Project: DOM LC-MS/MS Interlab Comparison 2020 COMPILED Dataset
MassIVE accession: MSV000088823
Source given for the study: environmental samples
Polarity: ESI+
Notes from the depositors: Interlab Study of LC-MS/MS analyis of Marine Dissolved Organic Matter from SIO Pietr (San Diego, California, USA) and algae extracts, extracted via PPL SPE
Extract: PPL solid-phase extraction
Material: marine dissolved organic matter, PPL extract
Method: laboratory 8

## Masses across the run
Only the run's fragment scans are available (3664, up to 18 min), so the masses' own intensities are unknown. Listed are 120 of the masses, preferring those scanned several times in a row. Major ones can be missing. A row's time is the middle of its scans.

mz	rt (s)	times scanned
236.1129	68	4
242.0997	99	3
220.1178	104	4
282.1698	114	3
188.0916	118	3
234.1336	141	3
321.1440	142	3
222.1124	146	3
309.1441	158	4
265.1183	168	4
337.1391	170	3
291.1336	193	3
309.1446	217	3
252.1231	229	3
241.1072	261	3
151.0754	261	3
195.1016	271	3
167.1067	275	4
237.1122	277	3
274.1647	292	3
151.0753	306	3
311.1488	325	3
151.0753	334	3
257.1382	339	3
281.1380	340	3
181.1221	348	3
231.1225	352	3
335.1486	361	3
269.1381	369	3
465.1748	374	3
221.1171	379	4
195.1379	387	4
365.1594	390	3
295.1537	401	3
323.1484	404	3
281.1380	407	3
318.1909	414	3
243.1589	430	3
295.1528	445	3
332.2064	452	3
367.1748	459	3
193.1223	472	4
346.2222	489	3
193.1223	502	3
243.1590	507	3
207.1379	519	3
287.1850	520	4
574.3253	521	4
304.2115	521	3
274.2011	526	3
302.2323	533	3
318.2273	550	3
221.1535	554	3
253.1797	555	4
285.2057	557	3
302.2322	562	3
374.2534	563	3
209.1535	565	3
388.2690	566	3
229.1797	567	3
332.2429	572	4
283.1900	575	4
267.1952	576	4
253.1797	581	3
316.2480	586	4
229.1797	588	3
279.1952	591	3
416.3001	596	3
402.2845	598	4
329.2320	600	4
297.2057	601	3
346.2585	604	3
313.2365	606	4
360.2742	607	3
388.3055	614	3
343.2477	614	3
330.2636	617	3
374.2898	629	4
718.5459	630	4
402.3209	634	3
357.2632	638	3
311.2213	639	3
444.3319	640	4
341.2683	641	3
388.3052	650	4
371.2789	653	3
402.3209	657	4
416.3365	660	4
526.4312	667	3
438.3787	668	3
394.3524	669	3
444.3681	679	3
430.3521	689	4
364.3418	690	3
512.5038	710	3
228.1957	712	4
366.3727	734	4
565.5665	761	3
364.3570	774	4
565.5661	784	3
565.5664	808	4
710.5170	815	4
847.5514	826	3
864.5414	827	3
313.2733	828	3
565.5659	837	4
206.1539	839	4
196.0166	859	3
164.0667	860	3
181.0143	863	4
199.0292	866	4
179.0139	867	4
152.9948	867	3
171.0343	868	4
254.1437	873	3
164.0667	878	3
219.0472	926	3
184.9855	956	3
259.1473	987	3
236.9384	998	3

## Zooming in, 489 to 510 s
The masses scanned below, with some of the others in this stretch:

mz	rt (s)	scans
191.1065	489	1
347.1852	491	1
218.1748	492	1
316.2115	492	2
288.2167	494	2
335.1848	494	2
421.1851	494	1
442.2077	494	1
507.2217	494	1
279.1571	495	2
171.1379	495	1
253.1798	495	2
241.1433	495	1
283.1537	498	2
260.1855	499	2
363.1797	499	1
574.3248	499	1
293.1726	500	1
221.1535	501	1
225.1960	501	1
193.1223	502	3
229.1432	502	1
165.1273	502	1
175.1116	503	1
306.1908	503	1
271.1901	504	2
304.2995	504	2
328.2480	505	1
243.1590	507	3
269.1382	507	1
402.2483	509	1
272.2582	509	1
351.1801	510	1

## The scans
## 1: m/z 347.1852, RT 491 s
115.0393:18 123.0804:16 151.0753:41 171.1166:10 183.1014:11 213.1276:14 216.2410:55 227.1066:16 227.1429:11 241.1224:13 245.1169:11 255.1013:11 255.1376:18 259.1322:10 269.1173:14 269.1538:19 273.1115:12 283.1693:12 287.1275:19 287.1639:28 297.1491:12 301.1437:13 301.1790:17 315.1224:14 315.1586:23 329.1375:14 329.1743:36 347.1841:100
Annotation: Ion formula C20H27O5+; adduct and structure open.
Assigned peaks: 115.0393: C5H7O3+; 123.0804: C8H11O+; 151.0753: C9H11O2+; 171.1166: C13H15+; 183.1014: C10H15O3+; 213.1276: C15H17O+; 227.1066: C15H15O2+; 227.1429: C16H19O+; 241.1224: C16H17O2+; 245.1169: C15H17O3+; 255.1376: C17H19O2+; 269.1173: C17H17O3+; 269.1538: C18H21O2+; 283.1693: C19H23O2+; 287.1275: C17H19O4+; 287.1639: C18H23O3+; 297.1491: C19H21O3+; 301.1437: C18H21O4+; 347.1841: C20H27O5+ precursor

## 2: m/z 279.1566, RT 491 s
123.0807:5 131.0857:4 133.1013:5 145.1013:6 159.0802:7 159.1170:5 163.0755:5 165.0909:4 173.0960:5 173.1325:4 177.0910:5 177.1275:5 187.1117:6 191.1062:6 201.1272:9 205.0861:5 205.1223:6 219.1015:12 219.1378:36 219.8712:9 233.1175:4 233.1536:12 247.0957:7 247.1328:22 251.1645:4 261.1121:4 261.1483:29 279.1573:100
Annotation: Ion formula C14H24NaO4+; adduct and structure open. Another ion of the same compound would help confirm this.
Assigned peaks: 123.0807: C8H11O+; 131.0857: C10H11+; 133.1013: C10H13+; 145.1013: C11H13+; 159.0802: C11H11O+; 159.1170: C12H15+; 165.0909: C10H13O2+; 173.0960: C12H13O+; 173.1325: C13H17+; 177.0910: C11H13O2+; 177.1275: C12H17O+; 187.1117: C13H15O+; 191.1062: C12H15O2+; 201.1272: C14H17O+; 205.1223: C13H17O2+; 219.1378: C14H19O2+; 279.1573: C14H24NaO4+ precursor

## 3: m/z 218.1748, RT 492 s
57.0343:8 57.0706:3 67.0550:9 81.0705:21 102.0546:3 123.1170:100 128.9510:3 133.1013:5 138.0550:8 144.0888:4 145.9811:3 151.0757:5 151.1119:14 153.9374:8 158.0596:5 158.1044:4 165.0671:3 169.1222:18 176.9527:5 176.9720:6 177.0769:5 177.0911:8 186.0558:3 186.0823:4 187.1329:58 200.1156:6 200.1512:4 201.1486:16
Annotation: Ion C11H24NO3+, likely [M+NH4]+ of C11H20O3; structure open.
Assigned peaks: 57.0343: C3H5O+; 67.0550: C5H7+; 81.0705: C6H9+; 123.1170: C9H15+; 133.1013: C10H13+; 151.1119: C10H15O+; 169.1222: C10H17O2+; 187.1329: C10H19O3+; 201.1486: C11H21O3+

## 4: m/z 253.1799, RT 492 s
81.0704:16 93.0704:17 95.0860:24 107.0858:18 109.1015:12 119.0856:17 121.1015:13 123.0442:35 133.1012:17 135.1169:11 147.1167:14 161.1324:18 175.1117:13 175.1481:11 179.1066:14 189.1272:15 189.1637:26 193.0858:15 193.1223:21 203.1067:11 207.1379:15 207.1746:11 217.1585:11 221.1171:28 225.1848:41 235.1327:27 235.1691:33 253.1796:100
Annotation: Ion C15H25O3+, likely [M+H]+ of C15H24O3; structure open.
Assigned peaks: 81.0704: C6H9+; 93.0704: C7H9+; 95.0860: C7H11+; 107.0858: C8H11+; 109.1015: C8H13+; 119.0856: C9H11+; 121.1015: C9H13+; 123.0442: C7H7O2+; 133.1012: C10H13+; 135.1169: C10H15+; 147.1167: C11H15+; 161.1324: C12H17+; 175.1117: C12H15O+; 175.1481: C13H19+; 179.1066: C11H15O2+; 189.1272: C13H17O+; 189.1637: C14H21+; 193.1223: C12H17O2+; 207.1379: C13H19O2+; 207.1746: C14H23O+; 217.1585: C15H21O+; 225.1848: C14H25O2+; 235.1691: C15H23O2+; 253.1796: C15H25O3+ precursor

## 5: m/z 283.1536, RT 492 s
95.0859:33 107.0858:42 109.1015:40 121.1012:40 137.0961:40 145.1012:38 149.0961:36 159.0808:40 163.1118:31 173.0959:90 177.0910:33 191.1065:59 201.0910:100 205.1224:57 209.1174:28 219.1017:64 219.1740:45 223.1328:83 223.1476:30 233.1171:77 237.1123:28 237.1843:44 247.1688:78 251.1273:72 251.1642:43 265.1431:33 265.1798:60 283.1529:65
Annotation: Ion C15H23O5+, likely [M+H]+ of C15H22O5; structure open. A better scan would help confirm this.
Assigned peaks: 95.0859: C7H11+; 107.0858: C8H11+; 109.1015: C8H13+; 121.1012: C9H13+; 137.0961: C9H13O+; 145.1012: C11H13+; 149.0961: C10H13O+; 163.1118: C11H15O+; 173.0959: C12H13O+; 177.0910: C11H13O2+; 191.1065: C12H15O2+; 201.0910: C13H13O2+; 205.1224: C13H17O2+; 209.1174: C12H17O3+; 219.1017: C13H15O3+; 223.1328: C13H19O3+; 233.1171: C14H17O3+; 237.1123: C13H17O4+; 265.1431: C15H21O4+; 283.1529: C15H23O5+ precursor

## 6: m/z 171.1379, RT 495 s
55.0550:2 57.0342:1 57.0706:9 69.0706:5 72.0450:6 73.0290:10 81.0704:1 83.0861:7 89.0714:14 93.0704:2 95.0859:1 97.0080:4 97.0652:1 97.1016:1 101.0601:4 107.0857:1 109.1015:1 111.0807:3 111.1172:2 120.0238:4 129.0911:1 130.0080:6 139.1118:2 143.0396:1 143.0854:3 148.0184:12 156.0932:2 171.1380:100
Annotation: Ion C10H19O2+, likely [M+H]+ of C10H18O2; structure open.

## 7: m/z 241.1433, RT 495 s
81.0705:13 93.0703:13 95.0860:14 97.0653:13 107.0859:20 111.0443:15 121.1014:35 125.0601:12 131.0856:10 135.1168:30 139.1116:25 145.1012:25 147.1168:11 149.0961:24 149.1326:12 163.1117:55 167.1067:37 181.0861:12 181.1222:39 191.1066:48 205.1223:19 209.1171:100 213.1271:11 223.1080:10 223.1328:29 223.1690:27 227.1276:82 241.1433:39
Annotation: Ion formula C13H21O4+; adduct and structure open.
Assigned peaks: 81.0705: C6H9+; 93.0703: C7H9+; 95.0860: C7H11+; 97.0653: C6H9O+; 107.0859: C8H11+; 111.0443: C6H7O2+; 121.1014: C9H13+; 125.0601: C7H9O2+; 131.0856: C10H11+; 135.1168: C10H15+; 139.1116: C9H15O+; 145.1012: C11H13+; 147.1168: C11H15+; 149.0961: C10H13O+; 149.1326: C11H17+; 163.1117: C11H15O+; 167.1067: C10H15O2+; 181.0861: C10H13O3+; 181.1222: C11H17O2+; 191.1066: C12H15O2+; 205.1223: C13H17O2+; 209.1171: C12H17O3+; 223.1328: C13H19O3+; 227.1276: C12H19O4+; 241.1433: C13H21O4+ precursor

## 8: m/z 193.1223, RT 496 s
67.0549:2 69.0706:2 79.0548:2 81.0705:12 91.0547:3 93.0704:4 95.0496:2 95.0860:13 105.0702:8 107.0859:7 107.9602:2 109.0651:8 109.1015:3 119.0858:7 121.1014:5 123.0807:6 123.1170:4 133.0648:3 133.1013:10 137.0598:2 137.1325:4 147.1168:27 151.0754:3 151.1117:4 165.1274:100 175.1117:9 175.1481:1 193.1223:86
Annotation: Ion formula C12H17O2+; adduct and structure open.
Assigned peaks: 81.0705: C6H9+; 93.0704: C7H9+; 95.0860: C7H11+; 105.0702: C8H9+; 107.0859: C8H11+; 109.0651: C7H9O+; 119.0858: C9H11+; 121.1014: C9H13+; 123.0807: C8H11O+; 123.1170: C9H15+; 133.1013: C10H13+; 147.1168: C11H15+; 151.1117: C10H15O+; 165.1274: C11H17O+; 175.1117: C12H15O+; 193.1223: C12H17O2+ precursor

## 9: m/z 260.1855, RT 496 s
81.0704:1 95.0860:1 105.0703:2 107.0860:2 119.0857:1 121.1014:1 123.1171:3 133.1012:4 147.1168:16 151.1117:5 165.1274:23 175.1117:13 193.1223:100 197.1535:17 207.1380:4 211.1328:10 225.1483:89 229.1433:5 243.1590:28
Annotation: Ion formula C13H26NO4+; adduct and structure open.
Assigned peaks: 133.1012: C10H13+; 147.1168: C11H15+; 151.1117: C10H15O+; 165.1274: C11H17O+; 175.1117: C12H15O+; 193.1223: C12H17O2+; 197.1535: C12H21O2+; 207.1380: C13H19O2+; 211.1328: C12H19O3+; 225.1483: C13H21O3+; 229.1433: C12H21O4+; 243.1590: C13H23O4+

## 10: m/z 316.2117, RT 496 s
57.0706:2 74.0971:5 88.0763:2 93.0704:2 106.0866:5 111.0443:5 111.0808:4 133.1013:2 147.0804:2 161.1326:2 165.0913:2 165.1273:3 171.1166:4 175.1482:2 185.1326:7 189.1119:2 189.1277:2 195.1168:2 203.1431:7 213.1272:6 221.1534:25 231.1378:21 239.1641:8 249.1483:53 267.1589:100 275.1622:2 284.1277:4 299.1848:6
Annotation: Ion formula C16H30NO5+; adduct and structure open.
Assigned peaks: 111.0443: C6H7O2+; 171.1166: C13H15+; 185.1326: C14H17+; 203.1431: C14H19O+; 213.1272: C15H17O+; 221.1534: C14H21O2+; 231.1378: C15H19O2+; 239.1641: C14H23O3+; 249.1483: C15H21O3+; 267.1589: C15H23O4+

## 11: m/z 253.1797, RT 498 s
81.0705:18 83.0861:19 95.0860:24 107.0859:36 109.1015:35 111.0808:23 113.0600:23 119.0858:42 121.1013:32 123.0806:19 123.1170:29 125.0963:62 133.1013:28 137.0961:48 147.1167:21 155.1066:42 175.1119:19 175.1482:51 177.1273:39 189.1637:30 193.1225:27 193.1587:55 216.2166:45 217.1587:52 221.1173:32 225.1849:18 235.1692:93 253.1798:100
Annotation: Ion formula C15H25O3+; adduct and structure open.
Assigned peaks: 81.0705: C6H9+; 83.0861: C6H11+; 95.0860: C7H11+; 107.0859: C8H11+; 109.1015: C8H13+; 111.0808: C7H11O+; 113.0600: C6H9O2+; 119.0858: C9H11+; 121.1013: C9H13+; 123.0806: C8H11O+; 123.1170: C9H15+; 125.0963: C8H13O+; 133.1013: C10H13+; 137.0961: C9H13O+; 147.1167: C11H15+; 155.1066: C9H15O2+; 175.1119: C12H15O+; 175.1482: C13H19+; 177.1273: C12H17O+; 189.1637: C14H21+; 193.1225: C12H17O2+; 193.1587: C13H21O+; 217.1587: C15H21O+; 225.1849: C14H25O2+; 235.1692: C15H23O2+; 253.1798: C15H25O3+ precursor

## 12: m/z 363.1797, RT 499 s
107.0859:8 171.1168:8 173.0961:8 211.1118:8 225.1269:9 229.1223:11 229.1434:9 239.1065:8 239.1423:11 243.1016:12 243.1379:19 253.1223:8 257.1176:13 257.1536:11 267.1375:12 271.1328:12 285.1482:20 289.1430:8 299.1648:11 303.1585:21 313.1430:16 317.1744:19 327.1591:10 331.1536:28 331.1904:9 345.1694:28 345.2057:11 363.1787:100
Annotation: Neutral losses: H2O to 345.1694, CH4O to 331.1536, CH2O2 to 317.1744, C2H4O2 to 303.1585. Low-mass fragments fit 173.0961 C12H13O+, 171.1168 C13H15+, 107.0859 C8H11+. No formula scored well. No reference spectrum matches.

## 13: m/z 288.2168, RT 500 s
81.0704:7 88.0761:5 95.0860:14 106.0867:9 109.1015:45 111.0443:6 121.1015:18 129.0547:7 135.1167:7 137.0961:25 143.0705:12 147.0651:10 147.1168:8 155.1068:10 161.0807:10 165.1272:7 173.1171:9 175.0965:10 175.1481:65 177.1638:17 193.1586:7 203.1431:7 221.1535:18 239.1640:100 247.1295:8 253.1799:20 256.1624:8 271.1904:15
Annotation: Ion formula C15H30NO4+; adduct and structure open.
Assigned peaks: 81.0704: C6H9+; 95.0860: C7H11+; 109.1015: C8H13+; 111.0443: C6H7O2+; 121.1015: C9H13+; 129.0547: C6H9O3+; 135.1167: C10H15+; 137.0961: C9H13O+; 143.0705: C7H11O3+; 147.0651: C6H11O4+; 147.1168: C11H15+; 155.1068: C9H15O2+; 161.0807: C7H13O4+; 173.1171: C9H17O3+; 175.0965: C8H15O4+; 175.1481: C13H19+; 177.1638: C13H21+; 193.1586: C13H21O+; 203.1431: C14H19O+; 221.1535: C14H21O2+; 239.1640: C14H23O3+; 253.1799: C15H25O3+; 271.1904: C15H27O4+

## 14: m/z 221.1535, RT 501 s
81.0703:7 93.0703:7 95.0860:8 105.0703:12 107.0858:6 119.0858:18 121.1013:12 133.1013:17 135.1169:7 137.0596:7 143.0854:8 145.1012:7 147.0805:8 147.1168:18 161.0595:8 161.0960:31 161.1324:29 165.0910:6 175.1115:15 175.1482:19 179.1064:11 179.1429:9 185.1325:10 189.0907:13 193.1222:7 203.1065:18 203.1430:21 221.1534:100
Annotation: Ion formula C14H21O2+; adduct and structure open.
Assigned peaks: 81.0703: C6H9+; 93.0703: C7H9+; 95.0860: C7H11+; 105.0703: C8H9+; 107.0858: C8H11+; 119.0858: C9H11+; 121.1013: C9H13+; 133.1013: C10H13+; 135.1169: C10H15+; 137.0596: C8H9O2+; 143.0854: C11H11+; 145.1012: C11H13+; 147.0805: C10H11O+; 147.1168: C11H15+; 161.0960: C11H13O+; 161.1324: C12H17+; 165.0910: C10H13O2+; 175.1115: C12H15O+; 175.1482: C13H19+; 179.1064: C11H15O2+; 179.1429: C12H19O+; 185.1325: C14H17+; 193.1222: C12H17O2+; 203.1430: C14H19O+; 221.1534: C14H21O2+ precursor

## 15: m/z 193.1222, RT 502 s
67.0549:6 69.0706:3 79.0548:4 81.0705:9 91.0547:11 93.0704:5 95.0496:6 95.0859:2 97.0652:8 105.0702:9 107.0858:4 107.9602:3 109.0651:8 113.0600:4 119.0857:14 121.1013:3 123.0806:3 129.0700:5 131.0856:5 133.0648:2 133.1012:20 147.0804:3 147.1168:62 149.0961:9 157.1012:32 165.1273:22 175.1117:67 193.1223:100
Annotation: Ion formula C12H17O2+; adduct and structure open.
Assigned peaks: 67.0549: C5H7+; 69.0706: C5H9+; 79.0548: C6H7+; 81.0705: C6H9+; 91.0547: C7H7+; 93.0704: C7H9+; 95.0496: C6H7O+; 97.0652: C6H9O+; 105.0702: C8H9+; 107.0858: C8H11+; 109.0651: C7H9O+; 113.0600: C6H9O2+; 119.0857: C9H11+; 121.1013: C9H13+; 129.0700: C10H9+; 131.0856: C10H11+; 133.1012: C10H13+; 147.0804: C10H11O+; 147.1168: C11H15+; 149.0961: C10H13O+; 157.1012: C12H13+; 165.1273: C11H17O+; 175.1117: C12H15O+; 193.1223: C12H17O2+ precursor

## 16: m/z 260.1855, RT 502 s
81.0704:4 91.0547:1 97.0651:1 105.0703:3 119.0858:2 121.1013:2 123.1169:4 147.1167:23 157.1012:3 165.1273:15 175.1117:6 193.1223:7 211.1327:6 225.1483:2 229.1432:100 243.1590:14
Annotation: Ion formula C13H26NO4+; adduct and structure open.
Assigned peaks: 147.1167: C11H15+; 165.1273: C11H17O+; 175.1117: C12H15O+; 193.1223: C12H17O2+; 211.1327: C12H19O3+; 229.1432: C12H21O4+; 243.1590: C13H23O4+

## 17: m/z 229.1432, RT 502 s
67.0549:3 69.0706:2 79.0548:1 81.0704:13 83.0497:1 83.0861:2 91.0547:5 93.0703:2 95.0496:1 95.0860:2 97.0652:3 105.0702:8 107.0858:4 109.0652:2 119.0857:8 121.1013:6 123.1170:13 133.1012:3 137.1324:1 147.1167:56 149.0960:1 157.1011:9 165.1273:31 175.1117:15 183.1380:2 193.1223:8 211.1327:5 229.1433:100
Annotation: C12H20O4, seen as [M+H]+: FA 12:2;O2. Belongs to fatty acid.
Assigned peaks: 67.0549: C5H7+; 69.0706: C5H9+; 79.0548: C6H7+; 81.0704: C6H9+; 83.0497: C5H7O+; 83.0861: C6H11+; 91.0547: C7H7+; 93.0703: C7H9+; 95.0496: C6H7O+; 95.0860: C7H11+; 97.0652: C6H9O+; 105.0702: C8H9+; 107.0858: C8H11+; 109.0652: C7H9O+; 119.0857: C9H11+; 121.1013: C9H13+; 123.1170: C9H15+; 133.1012: C10H13+; 137.1324: C10H17+; 147.1167: C11H15+; 157.1011: C12H13+; 165.1273: C11H17O+; 175.1117: C12H15O+; 183.1380: C11H19O2+; 193.1223: C12H17O2+; 229.1433: C12H21O4+ precursor

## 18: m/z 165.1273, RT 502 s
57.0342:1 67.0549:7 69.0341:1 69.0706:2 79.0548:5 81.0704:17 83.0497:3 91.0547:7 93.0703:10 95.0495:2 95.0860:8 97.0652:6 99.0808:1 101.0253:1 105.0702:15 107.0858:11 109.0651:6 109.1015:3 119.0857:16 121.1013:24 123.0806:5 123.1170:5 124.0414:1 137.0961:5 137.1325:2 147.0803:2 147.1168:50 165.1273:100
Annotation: Ion formula C11H17O+; adduct and structure open. Likely class: Organooxygen compounds. May be an in-source fragment.
Assigned peaks: 67.0549: C5H7+; 79.0548: C6H7+; 81.0704: C6H9+; 83.0497: C5H7O+; 91.0547: C7H7+; 93.0703: C7H9+; 95.0860: C7H11+; 97.0652: C6H9O+; 105.0702: C8H9+; 107.0858: C8H11+; 109.0651: C7H9O+; 109.1015: C8H13+; 119.0857: C9H11+; 121.1013: C9H13+; 123.0806: C8H11O+; 123.1170: C9H15+; 137.0961: C9H13O+; 147.1168: C11H15+; 165.1273: C11H17O+ precursor

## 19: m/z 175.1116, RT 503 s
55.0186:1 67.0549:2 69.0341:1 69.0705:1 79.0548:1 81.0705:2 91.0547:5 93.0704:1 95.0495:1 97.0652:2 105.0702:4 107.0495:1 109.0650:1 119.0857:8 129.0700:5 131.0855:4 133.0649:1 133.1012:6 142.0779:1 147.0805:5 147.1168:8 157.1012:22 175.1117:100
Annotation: Ion formula C12H15O+; adduct and structure open. May be an in-source fragment.
Assigned peaks: 67.0549: C5H7+; 79.0548: C6H7+; 81.0705: C6H9+; 91.0547: C7H7+; 93.0704: C7H9+; 97.0652: C6H9O+; 105.0702: C8H9+; 109.0650: C7H9O+; 119.0857: C9H11+; 129.0700: C10H9+; 131.0855: C10H11+; 133.0649: C9H9O+; 133.1012: C10H13+; 147.0805: C10H11O+; 147.1168: C11H15+; 157.1012: C12H13+; 175.1117: C12H15O+ precursor

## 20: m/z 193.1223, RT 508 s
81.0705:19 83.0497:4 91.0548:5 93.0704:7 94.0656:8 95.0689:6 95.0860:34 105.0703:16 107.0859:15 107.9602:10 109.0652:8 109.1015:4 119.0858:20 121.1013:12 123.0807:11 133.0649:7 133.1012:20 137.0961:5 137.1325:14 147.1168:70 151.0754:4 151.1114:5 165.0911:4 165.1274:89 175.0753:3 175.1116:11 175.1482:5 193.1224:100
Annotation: Appears at about the same time as scan 17, and together they fit one molecule, C12H20O4, as [M+H]+ there and [M+H-2H2O]+ here. The ion is then C12H17O2+.
Assigned peaks: 81.0705: C6H9+; 83.0497: C5H7O+; 91.0548: C7H7+; 93.0704: C7H9+; 95.0860: C7H11+; 105.0703: C8H9+; 107.0859: C8H11+; 109.0652: C7H9O+; 109.1015: C8H13+; 119.0858: C9H11+; 121.1013: C9H13+; 123.0807: C8H11O+; 133.0649: C9H9O+; 133.1012: C10H13+; 137.0961: C9H13O+; 137.1325: C10H17+; 147.1168: C11H15+; 151.0754: C9H11O2+; 151.1114: C10H15O+; 165.0911: C10H13O2+; 165.1274: C11H17O+; 175.1116: C12H15O+; 193.1224: C12H17O2+ precursor

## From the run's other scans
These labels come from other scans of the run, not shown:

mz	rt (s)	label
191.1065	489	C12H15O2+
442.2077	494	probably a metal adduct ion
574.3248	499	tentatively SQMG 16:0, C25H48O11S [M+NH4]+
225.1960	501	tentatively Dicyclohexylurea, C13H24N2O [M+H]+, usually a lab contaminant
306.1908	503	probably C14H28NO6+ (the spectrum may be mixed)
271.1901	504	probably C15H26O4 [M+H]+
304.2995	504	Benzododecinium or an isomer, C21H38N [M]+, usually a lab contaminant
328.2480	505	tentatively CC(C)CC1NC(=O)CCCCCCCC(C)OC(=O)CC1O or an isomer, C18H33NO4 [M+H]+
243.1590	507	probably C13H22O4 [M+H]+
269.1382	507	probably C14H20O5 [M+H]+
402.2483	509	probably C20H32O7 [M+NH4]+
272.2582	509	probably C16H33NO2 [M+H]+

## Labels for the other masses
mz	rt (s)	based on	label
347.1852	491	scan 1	C20H27O5+
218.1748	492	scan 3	probably C11H20O3 [M+NH4]+
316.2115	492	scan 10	C16H30NO5+
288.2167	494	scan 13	C15H30NO4+
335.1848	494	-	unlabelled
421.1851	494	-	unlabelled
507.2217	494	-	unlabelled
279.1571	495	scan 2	probably C14H24NaO4+
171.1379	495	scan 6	probably C10H18O2 [M+H]+
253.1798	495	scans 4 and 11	probably C15H24O3 [M+H]+
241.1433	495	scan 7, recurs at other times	C13H21O4+ (perhaps background, or a peak's tail)
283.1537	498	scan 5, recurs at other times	probably C15H22O5 [M+H]+ (perhaps background, or a peak's tail)
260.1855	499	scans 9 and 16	C13H26NO4+
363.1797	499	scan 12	unlabelled
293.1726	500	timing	probably [M+Na]+ of the molecule that gives 271.1901 (C15H26O4)
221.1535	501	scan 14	C14H21O2+
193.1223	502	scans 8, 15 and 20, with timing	probably [M+H-2H2O]+ of the molecule that gives 229.1432 (putatively FA 12:2;O2)
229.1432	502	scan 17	putatively FA 12:2;O2, C12H20O4 [M+H]+
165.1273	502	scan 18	C11H17O+
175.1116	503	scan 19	C12H15O+
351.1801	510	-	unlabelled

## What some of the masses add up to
- At 502 s, 2 masses probably come from one molecule, putatively FA 12:2;O2 (C12H20O4): 229.1432 [M+H]+ and 193.1223 [M+H-2H2O]+.
- At 504 s, 2 masses probably come from one molecule, C15H26O4: 271.1901 [M+H]+ and 293.1726 [M+Na]+.